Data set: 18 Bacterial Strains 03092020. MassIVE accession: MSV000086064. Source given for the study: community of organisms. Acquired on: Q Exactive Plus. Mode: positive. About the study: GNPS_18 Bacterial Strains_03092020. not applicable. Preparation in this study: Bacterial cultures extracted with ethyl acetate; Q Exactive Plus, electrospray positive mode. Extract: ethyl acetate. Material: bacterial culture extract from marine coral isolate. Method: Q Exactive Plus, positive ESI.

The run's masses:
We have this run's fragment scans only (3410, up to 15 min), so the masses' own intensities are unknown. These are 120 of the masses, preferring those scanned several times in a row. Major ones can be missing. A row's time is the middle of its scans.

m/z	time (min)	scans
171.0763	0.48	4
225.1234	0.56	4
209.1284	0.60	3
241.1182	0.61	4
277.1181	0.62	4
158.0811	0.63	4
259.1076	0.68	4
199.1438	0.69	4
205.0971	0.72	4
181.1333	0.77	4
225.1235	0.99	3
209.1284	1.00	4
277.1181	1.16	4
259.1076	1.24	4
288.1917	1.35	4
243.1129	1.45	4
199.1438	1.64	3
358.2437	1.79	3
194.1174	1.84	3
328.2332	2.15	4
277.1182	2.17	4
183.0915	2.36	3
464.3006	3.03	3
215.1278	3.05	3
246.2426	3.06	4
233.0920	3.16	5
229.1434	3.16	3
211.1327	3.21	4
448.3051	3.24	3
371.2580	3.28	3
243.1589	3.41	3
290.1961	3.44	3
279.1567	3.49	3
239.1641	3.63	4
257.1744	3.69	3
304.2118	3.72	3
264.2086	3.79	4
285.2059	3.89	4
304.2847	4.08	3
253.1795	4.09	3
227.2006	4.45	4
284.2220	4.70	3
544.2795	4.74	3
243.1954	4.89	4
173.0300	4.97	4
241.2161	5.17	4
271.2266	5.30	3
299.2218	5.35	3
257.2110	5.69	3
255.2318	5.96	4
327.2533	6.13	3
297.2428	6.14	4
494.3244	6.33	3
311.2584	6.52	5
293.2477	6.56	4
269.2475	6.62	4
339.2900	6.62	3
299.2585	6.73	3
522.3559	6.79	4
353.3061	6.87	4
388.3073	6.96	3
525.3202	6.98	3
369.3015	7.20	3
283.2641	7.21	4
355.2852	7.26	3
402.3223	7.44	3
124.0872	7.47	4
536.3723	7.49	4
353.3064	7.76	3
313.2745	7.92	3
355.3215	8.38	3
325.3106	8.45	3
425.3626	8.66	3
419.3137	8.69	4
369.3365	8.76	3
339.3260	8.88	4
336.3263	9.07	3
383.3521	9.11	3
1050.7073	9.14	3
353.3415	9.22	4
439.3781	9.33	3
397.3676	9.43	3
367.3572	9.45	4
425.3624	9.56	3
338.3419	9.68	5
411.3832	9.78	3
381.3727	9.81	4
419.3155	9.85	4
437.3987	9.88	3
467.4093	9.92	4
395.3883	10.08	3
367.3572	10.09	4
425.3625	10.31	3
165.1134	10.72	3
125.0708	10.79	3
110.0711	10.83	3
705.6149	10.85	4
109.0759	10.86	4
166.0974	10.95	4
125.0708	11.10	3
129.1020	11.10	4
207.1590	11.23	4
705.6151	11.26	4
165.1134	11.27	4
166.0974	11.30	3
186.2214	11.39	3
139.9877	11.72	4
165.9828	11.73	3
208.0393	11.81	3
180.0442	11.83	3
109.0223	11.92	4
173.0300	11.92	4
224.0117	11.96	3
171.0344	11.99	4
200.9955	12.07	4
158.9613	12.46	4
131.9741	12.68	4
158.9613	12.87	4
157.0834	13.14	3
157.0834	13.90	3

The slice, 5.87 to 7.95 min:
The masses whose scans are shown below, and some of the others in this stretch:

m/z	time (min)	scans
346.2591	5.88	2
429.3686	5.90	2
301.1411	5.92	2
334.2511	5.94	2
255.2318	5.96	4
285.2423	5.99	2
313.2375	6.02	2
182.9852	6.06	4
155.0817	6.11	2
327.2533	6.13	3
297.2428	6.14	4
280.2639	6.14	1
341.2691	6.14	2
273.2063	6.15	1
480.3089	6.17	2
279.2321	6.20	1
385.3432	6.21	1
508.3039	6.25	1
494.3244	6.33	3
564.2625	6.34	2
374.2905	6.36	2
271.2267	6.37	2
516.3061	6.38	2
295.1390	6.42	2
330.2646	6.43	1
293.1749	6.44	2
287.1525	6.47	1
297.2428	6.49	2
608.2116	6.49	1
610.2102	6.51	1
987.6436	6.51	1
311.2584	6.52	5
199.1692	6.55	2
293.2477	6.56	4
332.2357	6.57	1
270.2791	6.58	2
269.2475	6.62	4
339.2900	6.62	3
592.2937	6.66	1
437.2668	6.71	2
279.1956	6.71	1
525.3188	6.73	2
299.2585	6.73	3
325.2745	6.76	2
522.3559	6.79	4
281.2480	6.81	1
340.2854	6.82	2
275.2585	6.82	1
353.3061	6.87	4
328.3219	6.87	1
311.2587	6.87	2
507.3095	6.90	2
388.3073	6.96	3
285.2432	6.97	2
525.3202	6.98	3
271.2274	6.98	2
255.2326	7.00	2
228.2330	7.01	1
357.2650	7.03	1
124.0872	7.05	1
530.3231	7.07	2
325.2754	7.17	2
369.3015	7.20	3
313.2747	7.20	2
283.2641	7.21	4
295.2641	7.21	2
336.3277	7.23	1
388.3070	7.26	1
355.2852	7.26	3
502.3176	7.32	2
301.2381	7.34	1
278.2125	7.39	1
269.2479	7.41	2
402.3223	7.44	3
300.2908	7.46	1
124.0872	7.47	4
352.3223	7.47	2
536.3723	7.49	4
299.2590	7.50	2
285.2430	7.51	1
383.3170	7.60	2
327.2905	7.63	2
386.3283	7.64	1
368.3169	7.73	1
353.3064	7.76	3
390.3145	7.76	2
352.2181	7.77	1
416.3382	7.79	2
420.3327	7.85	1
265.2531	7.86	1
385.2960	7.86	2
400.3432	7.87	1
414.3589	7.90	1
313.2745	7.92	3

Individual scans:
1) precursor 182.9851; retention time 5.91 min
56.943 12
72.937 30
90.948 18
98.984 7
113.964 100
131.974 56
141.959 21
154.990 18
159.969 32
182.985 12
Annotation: Likely inorganic or metal-containing ion. This scan alone may not settle the call.

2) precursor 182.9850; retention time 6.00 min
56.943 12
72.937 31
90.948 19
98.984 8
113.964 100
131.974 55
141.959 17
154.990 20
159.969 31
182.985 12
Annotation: Likely inorganic or metal-containing ion. This scan alone may not settle the call.

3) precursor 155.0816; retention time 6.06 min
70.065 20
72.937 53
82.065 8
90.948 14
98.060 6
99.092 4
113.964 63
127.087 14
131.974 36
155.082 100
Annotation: Precursor loses CO to 127.087. Composition C7H11N2O2+; not identified further. Much of the strong signal is not assigned to this ion.

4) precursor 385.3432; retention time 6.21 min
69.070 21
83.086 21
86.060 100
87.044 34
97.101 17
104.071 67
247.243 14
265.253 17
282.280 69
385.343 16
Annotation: By mass alone: 104.071 C4H10NO2+, 87.044 C4H7O2+, 86.060 C4H8NO+, 83.086 C6H11+, 69.070 C5H9+. Ranked ion formulas (unconfirmed): C22H45N2O3+, score 0.53. If right, neutral C22H44N2O3, [M+H]+.

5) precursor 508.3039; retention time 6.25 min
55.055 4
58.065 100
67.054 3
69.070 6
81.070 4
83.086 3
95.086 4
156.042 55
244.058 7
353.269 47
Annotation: By mass alone: 69.070 C5H9+, 58.065 C3H8N+. Ranked ion formulas (unconfirmed): C24H47NO8P+, score 0.31.

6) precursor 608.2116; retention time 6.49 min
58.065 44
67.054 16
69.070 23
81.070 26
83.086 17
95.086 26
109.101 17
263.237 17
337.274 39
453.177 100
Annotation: By mass alone: 109.101 C8H13+, 95.086 C7H11+, 81.070 C6H9+, 69.070 C5H9+, 58.065 C3H8N+.

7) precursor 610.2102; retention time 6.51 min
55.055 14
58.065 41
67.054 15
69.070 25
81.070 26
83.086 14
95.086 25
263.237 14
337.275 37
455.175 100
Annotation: By mass alone: 95.086 C7H11+, 81.070 C6H9+, 69.070 C5H9+, 67.054 C5H7+, 58.065 C3H8N+. Ranked ion formulas (unconfirmed): C28H36NO14+, score 0.17.

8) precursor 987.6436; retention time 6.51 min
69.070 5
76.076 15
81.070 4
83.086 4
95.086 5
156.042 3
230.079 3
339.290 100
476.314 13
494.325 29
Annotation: Tentatively the lipid LPE 19:1 (C24H48NO7P, [2M+H]+). This ion alone may not settle the call.

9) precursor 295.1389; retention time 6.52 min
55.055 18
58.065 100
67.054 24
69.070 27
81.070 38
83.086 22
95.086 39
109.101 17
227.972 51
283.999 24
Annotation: By mass alone: 95.086 C7H11+, 81.070 C6H9+, 69.070 C5H9+, 67.054 C5H7+, 58.065 C3H8N+.

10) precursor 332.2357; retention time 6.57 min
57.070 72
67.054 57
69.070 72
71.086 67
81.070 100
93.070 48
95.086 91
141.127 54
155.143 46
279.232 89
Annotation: By mass alone: 95.086 C7H11+, 81.070 C6H9+, 71.086 C5H11+, 69.070 C5H9+, 57.070 C4H9+.

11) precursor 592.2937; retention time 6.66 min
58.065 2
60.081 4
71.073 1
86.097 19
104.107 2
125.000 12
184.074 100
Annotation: By mass alone: 86.097 C5H12N+. Ranked ion formulas (unconfirmed): C25H47NNaO13+, score 0.09.

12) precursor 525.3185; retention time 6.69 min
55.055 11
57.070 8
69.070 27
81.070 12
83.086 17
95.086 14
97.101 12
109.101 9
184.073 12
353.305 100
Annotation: Tentatively the lipid LPG 19:1 (C25H49O9P, [M+H]+).

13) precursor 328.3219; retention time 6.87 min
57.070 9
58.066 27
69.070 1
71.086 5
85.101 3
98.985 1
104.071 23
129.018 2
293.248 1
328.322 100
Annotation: Likely carboxymethyl-hexadecyl-dimethylazanium, CCCCCCCCCCCCCCCC[N+](C)(C)CC(=O)[O-] or a close isomer (C20H41NO2, [M+H]+). Likely class: Carboxylic acids and derivatives.

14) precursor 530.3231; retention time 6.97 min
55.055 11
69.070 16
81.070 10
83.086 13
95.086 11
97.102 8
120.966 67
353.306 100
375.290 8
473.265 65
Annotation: C25H50NNaO7P+; most likely C25H50NO7P as [M+Na]+. No structure assigned.
Candidates for C25H50NO7P [M+Na]+, with the chance of each: 15% CCCCCCCCCC=CCCCCCCCC(=O)OCC(O)COP(=O)(O)OCCNC (in silico) | 4% CCCCCCC1CC1CCCCCCCCCC(=O)OCC(O)COP(=O)(O)OCCNC (in silico) | 81% not listed

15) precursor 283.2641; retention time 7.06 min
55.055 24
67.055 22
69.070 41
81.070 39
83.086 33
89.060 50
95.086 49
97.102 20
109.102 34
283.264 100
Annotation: C18H35O2+; most likely C18H34O2 as [M+H]+. No structure assigned.

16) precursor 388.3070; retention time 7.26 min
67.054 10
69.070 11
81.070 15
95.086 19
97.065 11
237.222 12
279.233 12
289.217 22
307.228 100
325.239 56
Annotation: C21H42NO5+; most likely C21H38O5 as [M+NH4]+. No structure assigned.

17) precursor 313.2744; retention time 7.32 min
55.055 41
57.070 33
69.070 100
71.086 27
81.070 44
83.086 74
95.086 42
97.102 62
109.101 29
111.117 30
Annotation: Composition C19H37O3+; not identified further. Likely class: Fatty Acyls.

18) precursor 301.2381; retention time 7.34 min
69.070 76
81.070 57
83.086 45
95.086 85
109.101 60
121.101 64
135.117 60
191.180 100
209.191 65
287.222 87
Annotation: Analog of MG 16:1; mass difference -28.0313, -C2H4. (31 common, 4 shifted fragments) Ion C17H33O4+, neutral C17H32O4. Suggests C2H4 fewer (chain two carbons shorter). The formula is firmer than the structure.

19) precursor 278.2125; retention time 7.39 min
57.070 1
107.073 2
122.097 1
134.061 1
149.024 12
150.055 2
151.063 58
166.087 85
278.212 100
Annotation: [M+H]+ of 2-Ethylhexyl 4-(dimethylamino)benzoate (C17H27NO2); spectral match. CCCCC(CC)COC(=O)c1ccc(N(C)C)cc1 The spectrum does not separate it from Terbucarb (CNC(=O)Oc1c(C(C)(C)C)cc(C)cc1C(C)(C)C).

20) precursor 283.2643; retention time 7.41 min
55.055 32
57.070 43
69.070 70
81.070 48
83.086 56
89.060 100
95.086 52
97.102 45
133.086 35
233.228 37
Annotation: C18H35O2+; most likely C18H34O2 as [M+H]+. No structure assigned.

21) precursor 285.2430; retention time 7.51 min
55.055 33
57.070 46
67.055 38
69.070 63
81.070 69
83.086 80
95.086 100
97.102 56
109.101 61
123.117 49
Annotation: Level 3: related to FA 18:2;O, with -C (-12.0000 Da). 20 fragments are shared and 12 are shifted. Formula C17H32O3, [M+H]+. Treat the relationship as a lead only.

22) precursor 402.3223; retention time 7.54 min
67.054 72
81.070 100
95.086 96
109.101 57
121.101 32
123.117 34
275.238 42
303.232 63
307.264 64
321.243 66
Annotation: C22H44NO5+; most likely C22H40O5 as [M+NH4]+. No structure assigned.

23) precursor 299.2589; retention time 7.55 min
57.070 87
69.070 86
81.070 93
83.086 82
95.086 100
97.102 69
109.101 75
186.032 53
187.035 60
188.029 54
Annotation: C18H35O3+; most likely C18H34O3 as [M+H]+. No structure assigned.
Candidates for C18H34O3 [M+H]+, with the chance of each: 24% methyl 13-oxoheptadecanoate, CCCCC(=O)CCCCCCCCCCCC(=O)OC | 10% methyl 16-oxoheptadecanoate, COC(=O)CCCCCCCCCCCCCCC(C)=O | 4% methyl 2-tetradecan-2-yloxirane-2-carboxylate, CCCCCCCCCCCCC(C)C1(C(=O)OC)CO1 | 62% not listed

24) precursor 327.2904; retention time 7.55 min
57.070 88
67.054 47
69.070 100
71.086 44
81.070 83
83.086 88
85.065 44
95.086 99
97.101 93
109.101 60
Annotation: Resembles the [M+H]+ spectrum of FA 18:1 (m/z 283.2632); the precursor differs by +C2H4O. 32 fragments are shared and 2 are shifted. Likely C20H38O3, observed as [M+H]+. The formula is firmer than the structure.

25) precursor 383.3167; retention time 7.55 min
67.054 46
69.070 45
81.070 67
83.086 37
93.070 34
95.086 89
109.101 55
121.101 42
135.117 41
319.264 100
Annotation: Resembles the [M+H]+ spectrum of MG 18:3 (m/z 353.2686); the precursor differs by +C2H6. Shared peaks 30, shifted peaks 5. Ion C23H43O4+, neutral C23H42O4. The link is tentative.

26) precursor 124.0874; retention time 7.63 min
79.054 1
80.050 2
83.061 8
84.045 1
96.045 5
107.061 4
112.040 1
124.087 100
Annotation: Composition C6H10N3+; not identified further. Likely class: Diazines.

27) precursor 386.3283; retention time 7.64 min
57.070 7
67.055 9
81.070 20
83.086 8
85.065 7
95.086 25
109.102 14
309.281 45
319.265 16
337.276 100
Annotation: C22H44NO4+; most likely C22H40O4 as [M+NH4]+. No structure assigned. Likely class: Fatty Acyls.

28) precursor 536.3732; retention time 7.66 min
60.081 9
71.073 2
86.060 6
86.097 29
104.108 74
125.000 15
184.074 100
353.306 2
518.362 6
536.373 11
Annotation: lysophosphatidylcholine; LPC 19:1; C27H54NO7P; [M+H]+.

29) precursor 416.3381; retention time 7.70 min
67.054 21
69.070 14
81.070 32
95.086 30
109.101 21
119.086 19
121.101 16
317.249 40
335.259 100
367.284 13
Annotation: C23H46NO5+; most likely C23H42O5 as [M+NH4]+. No structure assigned.

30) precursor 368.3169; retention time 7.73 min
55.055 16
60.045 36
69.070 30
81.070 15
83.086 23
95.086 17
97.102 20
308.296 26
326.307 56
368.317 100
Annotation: Precursor loses C2H2O to 326.307, C2H4O2 to 308.296. Tentative composition C22H42NO3+.

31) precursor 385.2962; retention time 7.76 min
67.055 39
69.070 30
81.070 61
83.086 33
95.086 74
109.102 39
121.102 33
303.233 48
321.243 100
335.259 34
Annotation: Composition C22H41O5+; not identified further.

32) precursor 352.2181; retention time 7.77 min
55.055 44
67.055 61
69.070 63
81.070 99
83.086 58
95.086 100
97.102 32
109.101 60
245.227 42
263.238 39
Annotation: By mass alone: 109.101 C8H13+, 95.086 C7H11+, 81.070 C6H9+, 69.070 C5H9+, 67.055 C5H7+.

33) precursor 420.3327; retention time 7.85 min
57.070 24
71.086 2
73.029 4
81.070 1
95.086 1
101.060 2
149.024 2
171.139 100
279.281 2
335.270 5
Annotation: [M+NH4]+ of C22H42O6, probably Triethylene glycol bis(2-ethylhexanoate), CCCCC(CC)C(=O)OCCOCCOCCOC(=O)C(CC)CCCC.
Candidates for C22H42O6 [M+NH4]+, with the chance of each: 85% Triethylene glycol bis(2-ethylhexanoate), CCCCC(CC)C(=O)OCCOCCOCCOC(=O)C(CC)CCCC | 15% not listed

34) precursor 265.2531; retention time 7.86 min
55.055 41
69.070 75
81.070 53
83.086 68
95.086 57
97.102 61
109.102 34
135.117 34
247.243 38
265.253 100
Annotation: Composition C18H33O+; not identified further. Likely class: Fatty Acyls.

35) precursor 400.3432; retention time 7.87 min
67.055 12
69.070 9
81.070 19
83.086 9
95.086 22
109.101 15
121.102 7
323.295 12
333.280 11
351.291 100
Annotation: C23H46NO4+; most likely C23H42O4 as [M+NH4]+. No structure assigned.

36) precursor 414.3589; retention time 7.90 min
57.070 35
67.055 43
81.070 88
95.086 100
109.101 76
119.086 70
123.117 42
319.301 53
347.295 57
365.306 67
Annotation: Composition C24H48NO4+; not identified further.

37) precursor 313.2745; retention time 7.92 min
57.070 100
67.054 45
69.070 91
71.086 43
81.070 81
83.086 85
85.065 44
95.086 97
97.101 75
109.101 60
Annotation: Composition C19H37O3+; not identified further. Likely class: Fatty Acyls.

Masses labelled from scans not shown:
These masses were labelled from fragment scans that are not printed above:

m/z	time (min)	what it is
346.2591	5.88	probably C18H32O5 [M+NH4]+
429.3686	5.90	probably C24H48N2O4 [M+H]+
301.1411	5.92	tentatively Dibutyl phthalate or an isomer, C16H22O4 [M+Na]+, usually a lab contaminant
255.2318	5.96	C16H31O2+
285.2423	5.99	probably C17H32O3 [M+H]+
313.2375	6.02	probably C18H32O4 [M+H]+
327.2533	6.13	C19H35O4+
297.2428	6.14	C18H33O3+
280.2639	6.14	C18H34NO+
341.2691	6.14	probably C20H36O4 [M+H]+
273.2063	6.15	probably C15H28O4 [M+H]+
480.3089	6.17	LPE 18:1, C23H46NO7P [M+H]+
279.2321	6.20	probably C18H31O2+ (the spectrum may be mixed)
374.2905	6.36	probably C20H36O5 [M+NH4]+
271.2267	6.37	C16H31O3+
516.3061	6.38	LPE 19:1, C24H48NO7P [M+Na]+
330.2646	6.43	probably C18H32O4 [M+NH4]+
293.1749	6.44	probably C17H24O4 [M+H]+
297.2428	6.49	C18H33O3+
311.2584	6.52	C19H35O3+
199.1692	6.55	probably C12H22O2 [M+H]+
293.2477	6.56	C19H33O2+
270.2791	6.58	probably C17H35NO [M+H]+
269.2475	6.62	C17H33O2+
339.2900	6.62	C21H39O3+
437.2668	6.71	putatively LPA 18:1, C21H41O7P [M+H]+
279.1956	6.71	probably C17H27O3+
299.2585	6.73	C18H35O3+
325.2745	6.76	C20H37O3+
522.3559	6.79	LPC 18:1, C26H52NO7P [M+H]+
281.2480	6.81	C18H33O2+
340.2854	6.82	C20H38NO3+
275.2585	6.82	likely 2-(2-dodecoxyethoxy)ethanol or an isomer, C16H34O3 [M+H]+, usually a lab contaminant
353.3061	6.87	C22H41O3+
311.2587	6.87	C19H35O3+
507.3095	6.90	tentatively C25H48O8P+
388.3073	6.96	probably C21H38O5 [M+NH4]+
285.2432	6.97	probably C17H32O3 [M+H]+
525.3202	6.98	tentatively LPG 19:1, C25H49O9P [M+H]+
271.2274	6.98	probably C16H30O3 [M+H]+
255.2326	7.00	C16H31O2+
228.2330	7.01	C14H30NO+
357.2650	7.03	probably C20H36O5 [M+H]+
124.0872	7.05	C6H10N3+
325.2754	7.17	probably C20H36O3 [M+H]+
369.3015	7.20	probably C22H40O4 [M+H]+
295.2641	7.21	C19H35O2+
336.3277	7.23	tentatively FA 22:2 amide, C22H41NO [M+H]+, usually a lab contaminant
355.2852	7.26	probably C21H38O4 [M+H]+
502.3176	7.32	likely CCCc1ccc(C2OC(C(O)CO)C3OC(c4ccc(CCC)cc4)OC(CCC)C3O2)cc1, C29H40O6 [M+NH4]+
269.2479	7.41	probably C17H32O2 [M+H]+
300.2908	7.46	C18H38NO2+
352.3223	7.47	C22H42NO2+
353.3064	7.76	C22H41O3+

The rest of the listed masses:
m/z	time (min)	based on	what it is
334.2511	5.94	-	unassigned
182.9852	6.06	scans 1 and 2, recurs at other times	probably an inorganic or metal-containing ion (perhaps background, or a peak's tail)
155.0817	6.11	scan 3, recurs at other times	probably C7H11N2O2+ (the spectrum may be mixed) (perhaps background, or a peak's tail)
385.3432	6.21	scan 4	unassigned
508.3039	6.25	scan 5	unassigned
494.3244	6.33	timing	probably [M+H]+ of the molecule that gives 516.3061 (LPE 19:1)
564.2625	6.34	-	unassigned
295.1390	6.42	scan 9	unassigned
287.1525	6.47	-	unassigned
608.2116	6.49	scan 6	unassigned
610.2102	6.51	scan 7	unassigned
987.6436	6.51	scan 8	tentatively LPE 19:1, C24H48NO7P [2M+H]+
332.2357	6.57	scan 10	unassigned
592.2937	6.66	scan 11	unassigned
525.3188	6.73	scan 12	tentatively LPG 19:1, C25H49O9P [M+H]+
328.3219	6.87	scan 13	likely carboxymethyl-hexadecyl-dimethylazanium or an isomer, C20H41NO2 [M+H]+, usually a lab contaminant
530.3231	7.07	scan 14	probably C25H50NO7P [M+Na]+
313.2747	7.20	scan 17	C19H37O3+
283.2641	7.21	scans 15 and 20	probably C18H34O2 [M+H]+
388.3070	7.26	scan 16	probably C21H38O5 [M+NH4]+
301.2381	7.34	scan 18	C17H33O4+
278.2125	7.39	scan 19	putatively 2-Ethylhexyl 4-(dimethylamino)benzoate or an isomer, C17H27NO2 [M+H]+
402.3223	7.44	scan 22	probably C22H40O5 [M+NH4]+
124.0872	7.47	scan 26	C6H10N3+
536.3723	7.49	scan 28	LPC 19:1, C27H54NO7P [M+H]+
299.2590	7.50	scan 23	probably C18H34O3 [M+H]+
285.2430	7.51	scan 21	probably C17H32O3 [M+H]+
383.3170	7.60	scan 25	probably C23H42O4 [M+H]+
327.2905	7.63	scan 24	probably C20H38O3 [M+H]+
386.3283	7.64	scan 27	probably C22H40O4 [M+NH4]+
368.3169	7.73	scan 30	tentatively C22H42NO3+
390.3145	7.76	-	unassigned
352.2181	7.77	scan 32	unassigned
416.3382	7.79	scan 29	probably C23H42O5 [M+NH4]+
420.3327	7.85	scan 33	likely Triethylene glycol bis(2-ethylhexanoate), C22H42O6 [M+NH4]+, usually a lab contaminant
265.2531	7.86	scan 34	C18H33O+
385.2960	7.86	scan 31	C22H41O5+
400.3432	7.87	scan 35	probably C23H42O4 [M+NH4]+
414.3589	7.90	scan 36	C24H48NO4+
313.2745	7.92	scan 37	C19H37O3+

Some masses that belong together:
- At 6.38 min, 2 masses probably come from one molecule, LPE 19:1 (C24H48NO7P): 516.3061 [M+Na]+ and 494.3244 [M+H]+.